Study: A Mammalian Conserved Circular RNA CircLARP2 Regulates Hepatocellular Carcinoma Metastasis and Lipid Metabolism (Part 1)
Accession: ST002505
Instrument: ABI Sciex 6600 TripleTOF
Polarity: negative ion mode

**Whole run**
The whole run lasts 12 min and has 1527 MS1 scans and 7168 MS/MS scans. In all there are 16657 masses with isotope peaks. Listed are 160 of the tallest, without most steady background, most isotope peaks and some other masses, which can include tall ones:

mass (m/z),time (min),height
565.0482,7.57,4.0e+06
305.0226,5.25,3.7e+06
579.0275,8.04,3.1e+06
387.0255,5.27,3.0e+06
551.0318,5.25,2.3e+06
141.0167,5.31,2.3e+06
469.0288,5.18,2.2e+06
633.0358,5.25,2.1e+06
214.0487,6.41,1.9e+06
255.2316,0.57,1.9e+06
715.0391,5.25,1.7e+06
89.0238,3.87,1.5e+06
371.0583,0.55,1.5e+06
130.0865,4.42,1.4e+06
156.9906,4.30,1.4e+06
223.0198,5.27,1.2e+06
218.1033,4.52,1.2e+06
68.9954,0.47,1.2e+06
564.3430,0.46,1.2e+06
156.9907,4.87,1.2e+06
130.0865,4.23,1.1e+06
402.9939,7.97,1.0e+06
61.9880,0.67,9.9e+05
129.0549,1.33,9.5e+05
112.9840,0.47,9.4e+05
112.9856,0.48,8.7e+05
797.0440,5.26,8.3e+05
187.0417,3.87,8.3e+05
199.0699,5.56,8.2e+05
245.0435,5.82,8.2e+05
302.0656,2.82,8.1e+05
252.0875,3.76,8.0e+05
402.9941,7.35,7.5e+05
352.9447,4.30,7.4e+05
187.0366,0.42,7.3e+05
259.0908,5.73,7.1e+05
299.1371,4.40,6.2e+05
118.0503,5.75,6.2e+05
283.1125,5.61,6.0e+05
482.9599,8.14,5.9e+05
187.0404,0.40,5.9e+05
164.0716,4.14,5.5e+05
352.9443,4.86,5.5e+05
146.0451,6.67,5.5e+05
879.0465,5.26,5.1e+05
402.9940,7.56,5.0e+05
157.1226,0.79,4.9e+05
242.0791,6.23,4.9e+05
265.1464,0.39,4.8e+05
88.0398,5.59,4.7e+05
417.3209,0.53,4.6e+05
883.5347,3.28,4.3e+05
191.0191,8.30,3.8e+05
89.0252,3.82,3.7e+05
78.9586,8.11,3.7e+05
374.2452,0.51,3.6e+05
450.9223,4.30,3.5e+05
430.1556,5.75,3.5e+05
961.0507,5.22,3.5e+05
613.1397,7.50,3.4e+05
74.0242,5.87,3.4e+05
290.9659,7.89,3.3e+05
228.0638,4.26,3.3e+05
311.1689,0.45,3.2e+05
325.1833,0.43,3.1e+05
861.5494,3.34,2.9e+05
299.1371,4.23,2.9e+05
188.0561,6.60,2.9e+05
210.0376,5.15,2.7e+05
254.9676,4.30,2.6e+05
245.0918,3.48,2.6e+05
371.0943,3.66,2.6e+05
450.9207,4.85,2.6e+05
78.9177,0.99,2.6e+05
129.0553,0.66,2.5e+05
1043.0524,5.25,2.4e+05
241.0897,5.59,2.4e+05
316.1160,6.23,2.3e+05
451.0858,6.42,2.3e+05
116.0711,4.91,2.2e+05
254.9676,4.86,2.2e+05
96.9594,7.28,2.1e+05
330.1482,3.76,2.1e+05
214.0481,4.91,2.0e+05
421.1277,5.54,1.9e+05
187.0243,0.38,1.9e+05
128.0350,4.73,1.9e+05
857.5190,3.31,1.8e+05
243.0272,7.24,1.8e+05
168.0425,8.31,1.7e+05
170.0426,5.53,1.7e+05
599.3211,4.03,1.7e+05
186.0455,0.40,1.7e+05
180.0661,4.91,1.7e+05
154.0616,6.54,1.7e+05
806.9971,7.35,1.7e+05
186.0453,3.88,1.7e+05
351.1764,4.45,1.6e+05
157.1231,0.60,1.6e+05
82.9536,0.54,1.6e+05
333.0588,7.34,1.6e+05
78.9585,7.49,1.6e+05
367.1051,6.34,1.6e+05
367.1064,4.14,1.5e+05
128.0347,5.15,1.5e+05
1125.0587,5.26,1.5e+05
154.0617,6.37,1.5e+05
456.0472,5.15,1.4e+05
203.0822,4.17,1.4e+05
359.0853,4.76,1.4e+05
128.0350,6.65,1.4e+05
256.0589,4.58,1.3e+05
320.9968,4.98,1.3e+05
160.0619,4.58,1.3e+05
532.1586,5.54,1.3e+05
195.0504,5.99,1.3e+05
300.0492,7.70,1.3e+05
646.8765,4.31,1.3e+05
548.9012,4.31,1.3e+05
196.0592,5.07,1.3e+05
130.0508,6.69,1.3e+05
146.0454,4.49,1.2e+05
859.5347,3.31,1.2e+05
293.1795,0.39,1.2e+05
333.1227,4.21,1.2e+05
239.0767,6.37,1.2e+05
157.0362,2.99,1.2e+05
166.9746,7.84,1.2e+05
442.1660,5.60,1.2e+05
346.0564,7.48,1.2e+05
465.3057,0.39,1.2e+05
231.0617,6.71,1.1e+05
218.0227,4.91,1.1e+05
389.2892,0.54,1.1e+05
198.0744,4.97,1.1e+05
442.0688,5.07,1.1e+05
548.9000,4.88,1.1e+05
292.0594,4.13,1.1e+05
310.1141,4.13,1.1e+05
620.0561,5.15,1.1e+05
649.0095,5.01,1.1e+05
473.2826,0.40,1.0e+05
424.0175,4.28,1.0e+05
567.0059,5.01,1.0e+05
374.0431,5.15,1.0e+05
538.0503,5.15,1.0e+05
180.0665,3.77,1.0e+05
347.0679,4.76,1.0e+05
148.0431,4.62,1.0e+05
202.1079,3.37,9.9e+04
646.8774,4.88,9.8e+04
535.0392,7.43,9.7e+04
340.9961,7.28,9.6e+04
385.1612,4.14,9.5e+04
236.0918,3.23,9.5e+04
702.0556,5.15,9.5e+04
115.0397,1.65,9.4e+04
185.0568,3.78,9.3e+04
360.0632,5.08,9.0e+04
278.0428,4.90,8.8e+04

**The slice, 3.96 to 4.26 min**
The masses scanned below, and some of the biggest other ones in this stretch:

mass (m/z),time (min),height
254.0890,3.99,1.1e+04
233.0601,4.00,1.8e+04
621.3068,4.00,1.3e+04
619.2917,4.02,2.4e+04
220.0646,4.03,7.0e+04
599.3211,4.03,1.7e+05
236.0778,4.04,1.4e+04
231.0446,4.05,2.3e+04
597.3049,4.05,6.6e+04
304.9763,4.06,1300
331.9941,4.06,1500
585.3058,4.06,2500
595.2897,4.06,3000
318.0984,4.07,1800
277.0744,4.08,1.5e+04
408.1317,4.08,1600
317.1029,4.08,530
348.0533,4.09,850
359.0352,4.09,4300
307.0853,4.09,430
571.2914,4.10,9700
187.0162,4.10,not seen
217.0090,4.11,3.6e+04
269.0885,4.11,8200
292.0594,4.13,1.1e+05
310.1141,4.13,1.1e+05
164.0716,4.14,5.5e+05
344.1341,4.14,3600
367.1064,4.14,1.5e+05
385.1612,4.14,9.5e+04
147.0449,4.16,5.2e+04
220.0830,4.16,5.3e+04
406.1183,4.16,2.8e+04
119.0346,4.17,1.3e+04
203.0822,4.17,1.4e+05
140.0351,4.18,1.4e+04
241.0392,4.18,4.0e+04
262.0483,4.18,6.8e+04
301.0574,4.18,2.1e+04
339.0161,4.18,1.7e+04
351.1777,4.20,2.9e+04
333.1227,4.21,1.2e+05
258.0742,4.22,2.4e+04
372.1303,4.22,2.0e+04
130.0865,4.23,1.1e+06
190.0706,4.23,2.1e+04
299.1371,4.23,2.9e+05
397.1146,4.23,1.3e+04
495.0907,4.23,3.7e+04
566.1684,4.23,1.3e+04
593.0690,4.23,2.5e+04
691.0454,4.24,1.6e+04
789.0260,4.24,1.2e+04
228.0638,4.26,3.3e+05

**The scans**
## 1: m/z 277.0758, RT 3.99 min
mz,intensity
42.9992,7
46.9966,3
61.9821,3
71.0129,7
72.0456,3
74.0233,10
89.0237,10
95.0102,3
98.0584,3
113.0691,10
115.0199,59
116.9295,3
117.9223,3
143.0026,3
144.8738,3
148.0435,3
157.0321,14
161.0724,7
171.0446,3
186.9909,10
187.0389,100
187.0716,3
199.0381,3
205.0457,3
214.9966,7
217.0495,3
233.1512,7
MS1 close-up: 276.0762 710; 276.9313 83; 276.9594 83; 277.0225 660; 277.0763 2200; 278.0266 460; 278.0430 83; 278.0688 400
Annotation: Fragments with one fitting formula: 89.0237 C3H5O3-, 74.0233 C2H4NO2-, 71.0129 C3H3O2-.

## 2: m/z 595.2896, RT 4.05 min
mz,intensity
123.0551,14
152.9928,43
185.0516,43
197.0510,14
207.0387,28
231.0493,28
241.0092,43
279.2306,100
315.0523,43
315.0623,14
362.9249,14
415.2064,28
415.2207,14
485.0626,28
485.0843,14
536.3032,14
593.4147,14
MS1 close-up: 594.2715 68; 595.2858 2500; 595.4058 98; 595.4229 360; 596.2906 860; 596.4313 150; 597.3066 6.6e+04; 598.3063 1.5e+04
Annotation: [M-H]- of LPI 18:2, C27H49O12P (rule-based lipid annotation).
Peaks:
- 315.0623: C13H16O7P-
- 315.0523: C16H11O7-
- 279.2306: C18H31O2-
- 231.0493: C9H11O7-

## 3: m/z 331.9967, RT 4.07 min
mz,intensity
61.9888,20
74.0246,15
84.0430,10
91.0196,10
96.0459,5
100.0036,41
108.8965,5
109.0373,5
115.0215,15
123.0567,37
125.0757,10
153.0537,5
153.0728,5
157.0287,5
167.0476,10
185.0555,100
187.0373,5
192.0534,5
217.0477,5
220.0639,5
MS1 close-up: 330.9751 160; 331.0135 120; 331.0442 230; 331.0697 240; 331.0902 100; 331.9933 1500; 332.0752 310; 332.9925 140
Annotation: Fragments with one fitting formula: 100.0036 C3H2NO3-, 74.0246 C2H4NO2-. Commonly read as 74.0246 (glycinate), though other structures fit.

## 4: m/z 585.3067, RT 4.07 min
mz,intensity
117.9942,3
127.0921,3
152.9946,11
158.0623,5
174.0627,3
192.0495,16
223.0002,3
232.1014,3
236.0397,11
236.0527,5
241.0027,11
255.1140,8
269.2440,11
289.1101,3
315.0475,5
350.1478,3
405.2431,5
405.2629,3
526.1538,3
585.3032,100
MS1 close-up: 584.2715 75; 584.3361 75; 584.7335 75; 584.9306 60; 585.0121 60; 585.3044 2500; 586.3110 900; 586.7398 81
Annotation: Likely formula C26H51O12P ([M-H]-, ion C26H50O12P-). A better scan would help confirm this. Confidence 0.82.
Peaks:
- 585.3032: C26H50O12P- (precursor)
- 405.2629: C24H37O5-
- 405.2431: C20H38O6P- (loss of C6H12O6)
- 289.1101: C16H17O5-
- 255.1140: C13H20O3P-
- 223.0002: C6H8O7P-
- 152.9946: C3H6O5P-

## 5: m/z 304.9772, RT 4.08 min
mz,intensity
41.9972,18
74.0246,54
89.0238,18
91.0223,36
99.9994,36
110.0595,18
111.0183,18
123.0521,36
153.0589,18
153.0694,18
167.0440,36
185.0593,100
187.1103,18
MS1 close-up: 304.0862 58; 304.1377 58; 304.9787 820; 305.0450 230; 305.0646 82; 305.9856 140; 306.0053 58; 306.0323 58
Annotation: Fragments with one fitting formula: 89.0238 C3H5O3-, 74.0246 C2H4NO2-. Commonly read as 89.0238 (lactate), 74.0246 (glycinate), though other structures fit.

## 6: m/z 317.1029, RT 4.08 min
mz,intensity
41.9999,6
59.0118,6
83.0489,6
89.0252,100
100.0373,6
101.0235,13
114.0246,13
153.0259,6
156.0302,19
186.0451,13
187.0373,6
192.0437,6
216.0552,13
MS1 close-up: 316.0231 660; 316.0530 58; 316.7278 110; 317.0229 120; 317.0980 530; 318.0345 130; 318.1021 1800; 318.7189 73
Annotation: Ion formula probably C17H17O6-. Confidence 0.61.
Peaks:
- 101.0235: C4H5O3-
- 89.0252: C3H5O3-
- 83.0489: C5H7O-

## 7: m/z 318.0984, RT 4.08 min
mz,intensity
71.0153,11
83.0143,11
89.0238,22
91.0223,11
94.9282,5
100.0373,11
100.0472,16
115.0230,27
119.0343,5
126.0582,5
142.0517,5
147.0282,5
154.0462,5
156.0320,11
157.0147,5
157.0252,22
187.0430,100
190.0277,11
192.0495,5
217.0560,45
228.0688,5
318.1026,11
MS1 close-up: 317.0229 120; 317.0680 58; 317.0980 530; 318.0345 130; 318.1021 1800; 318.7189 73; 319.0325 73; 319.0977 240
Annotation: Fragments with one fitting formula: 89.0238 C3H5O3-, 83.0143 C4H3O2-. Commonly read as 89.0238 (lactate), though other structures fit.

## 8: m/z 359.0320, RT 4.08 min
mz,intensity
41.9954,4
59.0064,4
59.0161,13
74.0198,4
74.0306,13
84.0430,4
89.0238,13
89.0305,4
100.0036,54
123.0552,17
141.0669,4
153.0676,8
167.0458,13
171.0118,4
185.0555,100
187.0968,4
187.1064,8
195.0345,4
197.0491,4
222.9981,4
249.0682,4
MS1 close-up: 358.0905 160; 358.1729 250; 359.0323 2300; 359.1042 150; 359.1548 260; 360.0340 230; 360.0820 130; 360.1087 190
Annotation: Candidate ion formulas, none certain: C9H16N2O9PS-, score 0.59. If right, neutral C9H17N2O9PS, [M-H]-. Under C9H16N2O9PS-: peaks explained: 187.0968 C9H15O4-, 167.0458 C7H7N2O3-, 141.0669 C6H9N2O2-, 123.0552 C6H7N2O-, 100.0036 C3H2NO3-, 89.0238 C3H5O3-.

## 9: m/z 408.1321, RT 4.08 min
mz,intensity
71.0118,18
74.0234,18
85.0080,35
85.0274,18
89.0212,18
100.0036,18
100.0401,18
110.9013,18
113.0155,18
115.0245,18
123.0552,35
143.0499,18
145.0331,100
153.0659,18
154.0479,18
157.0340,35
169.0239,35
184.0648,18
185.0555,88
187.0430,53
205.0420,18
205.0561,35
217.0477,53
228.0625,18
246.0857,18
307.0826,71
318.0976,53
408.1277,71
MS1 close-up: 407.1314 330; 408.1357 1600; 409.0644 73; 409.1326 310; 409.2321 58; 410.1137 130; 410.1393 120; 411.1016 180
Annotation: Fragments with one fitting formula: 169.0239 C6H5N2O4-, 100.0401 C4H6NO2-, 100.0036 C3H2NO3-, 74.0234 C2H4NO2-. Commonly read as 74.0234 (glycinate), though other structures fit.

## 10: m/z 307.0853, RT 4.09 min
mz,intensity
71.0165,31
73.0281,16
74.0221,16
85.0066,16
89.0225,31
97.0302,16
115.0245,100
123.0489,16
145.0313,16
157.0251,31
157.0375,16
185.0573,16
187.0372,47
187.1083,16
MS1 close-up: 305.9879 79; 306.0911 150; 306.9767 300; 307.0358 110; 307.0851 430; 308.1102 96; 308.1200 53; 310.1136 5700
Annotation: Fragments with one fitting formula: 73.0281 C3H5O2-. The spectrum may be mixed.

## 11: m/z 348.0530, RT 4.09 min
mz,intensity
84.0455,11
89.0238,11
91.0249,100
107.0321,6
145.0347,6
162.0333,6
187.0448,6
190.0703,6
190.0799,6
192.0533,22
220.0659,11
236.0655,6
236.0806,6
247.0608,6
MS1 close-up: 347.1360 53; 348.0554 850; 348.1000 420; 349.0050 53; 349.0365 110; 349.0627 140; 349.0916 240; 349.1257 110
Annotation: Fragments with one fitting formula: 89.0238 C3H5O3-, 84.0455 C4H6NO-.

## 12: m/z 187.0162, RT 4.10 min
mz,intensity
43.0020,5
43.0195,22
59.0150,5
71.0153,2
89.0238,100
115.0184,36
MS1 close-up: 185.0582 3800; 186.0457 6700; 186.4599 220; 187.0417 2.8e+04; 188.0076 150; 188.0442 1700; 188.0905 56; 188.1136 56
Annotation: Fragments with one fitting formula: 43.0195 C2H3O-. Candidate ion formulas, none certain: C8H8ClO3-, score 0.27.

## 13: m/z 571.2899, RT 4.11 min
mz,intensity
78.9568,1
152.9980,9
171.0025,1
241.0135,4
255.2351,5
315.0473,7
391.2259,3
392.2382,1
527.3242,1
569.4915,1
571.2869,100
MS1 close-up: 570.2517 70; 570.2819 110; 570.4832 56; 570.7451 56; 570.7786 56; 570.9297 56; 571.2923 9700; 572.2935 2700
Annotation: Fragments are those of a lysophosphatidylinositol. Mass fits LPI 16:0, C25H49O12P, as [M-H]-.
Peaks:
- 571.2869: C25H48O12P- (precursor)
- 391.2259: C19H36O6P- (loss of C6H12O6)
- 315.0473: C9H16O10P-

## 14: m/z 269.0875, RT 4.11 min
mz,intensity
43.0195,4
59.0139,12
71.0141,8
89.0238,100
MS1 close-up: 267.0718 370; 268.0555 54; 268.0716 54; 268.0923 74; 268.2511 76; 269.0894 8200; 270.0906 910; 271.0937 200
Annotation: Composition C9H17O9-; not identified further. Confidence 0.99.
Peaks:
- 89.0238: C3H5O3- (loss of C6H12O6)
- 71.0141: C3H3O2- (loss of C6H14O7)
- 59.0139: C2H3O2-

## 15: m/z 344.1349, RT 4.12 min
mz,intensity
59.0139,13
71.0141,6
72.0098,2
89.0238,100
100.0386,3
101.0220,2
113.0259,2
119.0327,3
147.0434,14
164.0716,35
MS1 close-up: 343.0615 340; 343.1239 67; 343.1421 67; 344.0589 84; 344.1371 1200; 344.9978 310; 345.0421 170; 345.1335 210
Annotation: Composition C15H22NO8-; not identified further. Confidence 0.97.
Chance of each structure for C15H23NO8 [M-H]-:
- NC(Cc1ccccc1)C(=O)OC(O)C(O)C(O)C(O)C(O)CO 0.34
- O=C(O)C(Cc1ccccc1)NC(O)C(O)C(O)C(O)C(O)CO 0.08
- other 0.58
Peaks:
- 164.0716: C9H10NO2- (loss of C6H12O6)
- 89.0238: C3H5O3-
- 71.0141: C3H3O2-
- 59.0139: C2H3O2-

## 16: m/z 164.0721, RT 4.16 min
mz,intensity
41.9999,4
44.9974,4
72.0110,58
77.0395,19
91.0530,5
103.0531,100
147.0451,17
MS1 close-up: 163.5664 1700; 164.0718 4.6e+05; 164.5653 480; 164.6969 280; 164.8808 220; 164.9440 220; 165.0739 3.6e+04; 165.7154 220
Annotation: Composition C9H10NO2-; not identified further. A better scan would help confirm this. Much of the strong signal is not assigned to this ion.

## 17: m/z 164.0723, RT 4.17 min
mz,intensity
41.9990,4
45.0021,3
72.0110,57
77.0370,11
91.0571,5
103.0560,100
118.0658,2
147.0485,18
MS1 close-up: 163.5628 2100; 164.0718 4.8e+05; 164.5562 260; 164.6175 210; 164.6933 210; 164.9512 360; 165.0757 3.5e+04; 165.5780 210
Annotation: Likely Phenylalanine, NC(Cc1ccccc1)C(=O)O (C9H11NO2, [M-H]-). Confidence 0.80. Likely class: Carboxylic acids and derivatives. A better scan would help confirm this.
Chance of each structure for C9H11NO2 [M-H]-:
- Phenylalanine, NC(Cc1ccccc1)C(=O)O 0.80
- 2-amino-2-cyclohepta-2,4,6-trien-1-ylacetic acid, NC(C(=O)O)C1C=CC=CC=C1 0.04
- other 0.16
Peaks:
- 103.0560: C8H7- (loss of CH3NO2)

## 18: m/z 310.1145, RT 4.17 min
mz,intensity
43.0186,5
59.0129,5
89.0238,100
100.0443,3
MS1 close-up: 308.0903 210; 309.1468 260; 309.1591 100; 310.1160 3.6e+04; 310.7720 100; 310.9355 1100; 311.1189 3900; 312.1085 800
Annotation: Ion formula probably C11H20NO9-. Confidence 0.70.
Peaks:
- 89.0238: C3H5O3-
- 59.0129: C2H3O2-
- 43.0186: C2H3O-

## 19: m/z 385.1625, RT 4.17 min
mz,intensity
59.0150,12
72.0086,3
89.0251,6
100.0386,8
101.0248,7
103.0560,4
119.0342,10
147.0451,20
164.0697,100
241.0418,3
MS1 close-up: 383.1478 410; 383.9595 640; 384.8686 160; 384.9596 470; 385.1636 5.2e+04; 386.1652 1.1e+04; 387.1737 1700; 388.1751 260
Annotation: Ion formula probably C17H25N2O8-. Confidence 0.59.
Peaks:
- 147.0451: C9H7O2-
- 119.0342: C4H7O4-
- 103.0560: C8H7-
- 101.0248: C4H5O3-
- 89.0251: C3H5O3-
- 59.0150: C2H3O2-

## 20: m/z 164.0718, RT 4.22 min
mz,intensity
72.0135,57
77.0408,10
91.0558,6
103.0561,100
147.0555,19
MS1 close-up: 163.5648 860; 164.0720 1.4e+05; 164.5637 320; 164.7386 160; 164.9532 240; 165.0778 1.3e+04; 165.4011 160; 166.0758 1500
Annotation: Likely Phenylalanine, NC(Cc1ccccc1)C(=O)O (C9H11NO2, [M-H]-). Confidence 0.72. Likely class: Carboxylic acids and derivatives.
Chance of each structure for C9H11NO2 [M-H]-:
- Phenylalanine, NC(Cc1ccccc1)C(=O)O 0.72
- 2-amino-2-cyclohepta-1,4,6-trien-1-ylacetic acid, NC(C(=O)O)C1=CCC=CC=C1 0.06
- C=C1C=CC=C1CC(N)C(=O)O (in silico) 0.03
- other 0.19
Peaks:
- 103.0561: C8H7- (loss of CH3NO2)
- 91.0558: C7H7- (loss of C2H3NO2)
- 77.0408: C6H5- (loss of C3H5NO2)

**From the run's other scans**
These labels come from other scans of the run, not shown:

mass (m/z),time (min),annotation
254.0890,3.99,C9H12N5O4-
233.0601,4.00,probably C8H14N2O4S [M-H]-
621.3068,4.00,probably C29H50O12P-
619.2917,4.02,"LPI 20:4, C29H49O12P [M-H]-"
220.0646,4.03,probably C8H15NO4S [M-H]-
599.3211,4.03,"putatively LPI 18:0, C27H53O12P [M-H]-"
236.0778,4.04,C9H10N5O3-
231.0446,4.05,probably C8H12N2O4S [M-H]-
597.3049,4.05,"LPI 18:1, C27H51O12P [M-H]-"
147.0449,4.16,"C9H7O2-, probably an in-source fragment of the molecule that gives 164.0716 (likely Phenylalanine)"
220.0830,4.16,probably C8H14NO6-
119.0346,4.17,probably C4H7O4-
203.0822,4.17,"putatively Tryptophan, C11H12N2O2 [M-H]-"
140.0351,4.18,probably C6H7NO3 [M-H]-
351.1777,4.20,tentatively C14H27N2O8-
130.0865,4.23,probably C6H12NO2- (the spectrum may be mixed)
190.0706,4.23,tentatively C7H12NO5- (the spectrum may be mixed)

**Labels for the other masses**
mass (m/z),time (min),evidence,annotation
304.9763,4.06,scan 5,unassigned
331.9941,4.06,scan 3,unassigned
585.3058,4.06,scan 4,probably C26H51O12P [M-H]-
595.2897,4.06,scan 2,"LPI 18:2, C27H49O12P [M-H]-"
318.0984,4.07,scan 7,unassigned
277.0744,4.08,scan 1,unassigned
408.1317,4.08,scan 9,unassigned
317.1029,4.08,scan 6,tentatively C17H17O6-
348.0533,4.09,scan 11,unassigned
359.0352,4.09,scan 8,unassigned
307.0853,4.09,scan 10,unassigned
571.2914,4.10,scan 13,"LPI 16:0, C25H49O12P [M-H]-"
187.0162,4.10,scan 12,unassigned
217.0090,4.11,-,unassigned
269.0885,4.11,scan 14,C9H17O9-
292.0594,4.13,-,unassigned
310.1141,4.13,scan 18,tentatively C11H20NO9-
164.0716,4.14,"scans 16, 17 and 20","likely Phenylalanine, C9H11NO2 [M-H]-"
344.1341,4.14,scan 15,C15H22NO8-
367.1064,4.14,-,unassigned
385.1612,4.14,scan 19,tentatively C17H25N2O8-
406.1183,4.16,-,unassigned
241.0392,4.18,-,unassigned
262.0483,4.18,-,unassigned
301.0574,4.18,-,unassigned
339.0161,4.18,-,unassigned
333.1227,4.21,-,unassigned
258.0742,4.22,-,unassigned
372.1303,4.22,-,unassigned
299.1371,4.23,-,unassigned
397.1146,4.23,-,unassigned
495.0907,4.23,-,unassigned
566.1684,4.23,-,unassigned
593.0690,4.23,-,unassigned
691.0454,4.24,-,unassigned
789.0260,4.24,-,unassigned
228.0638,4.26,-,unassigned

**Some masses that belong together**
- At 4.14 min, 2 masses probably come from one molecule, likely Phenylalanine (C9H11NO2): 164.0716 [M-H]- and 147.0449 fragment.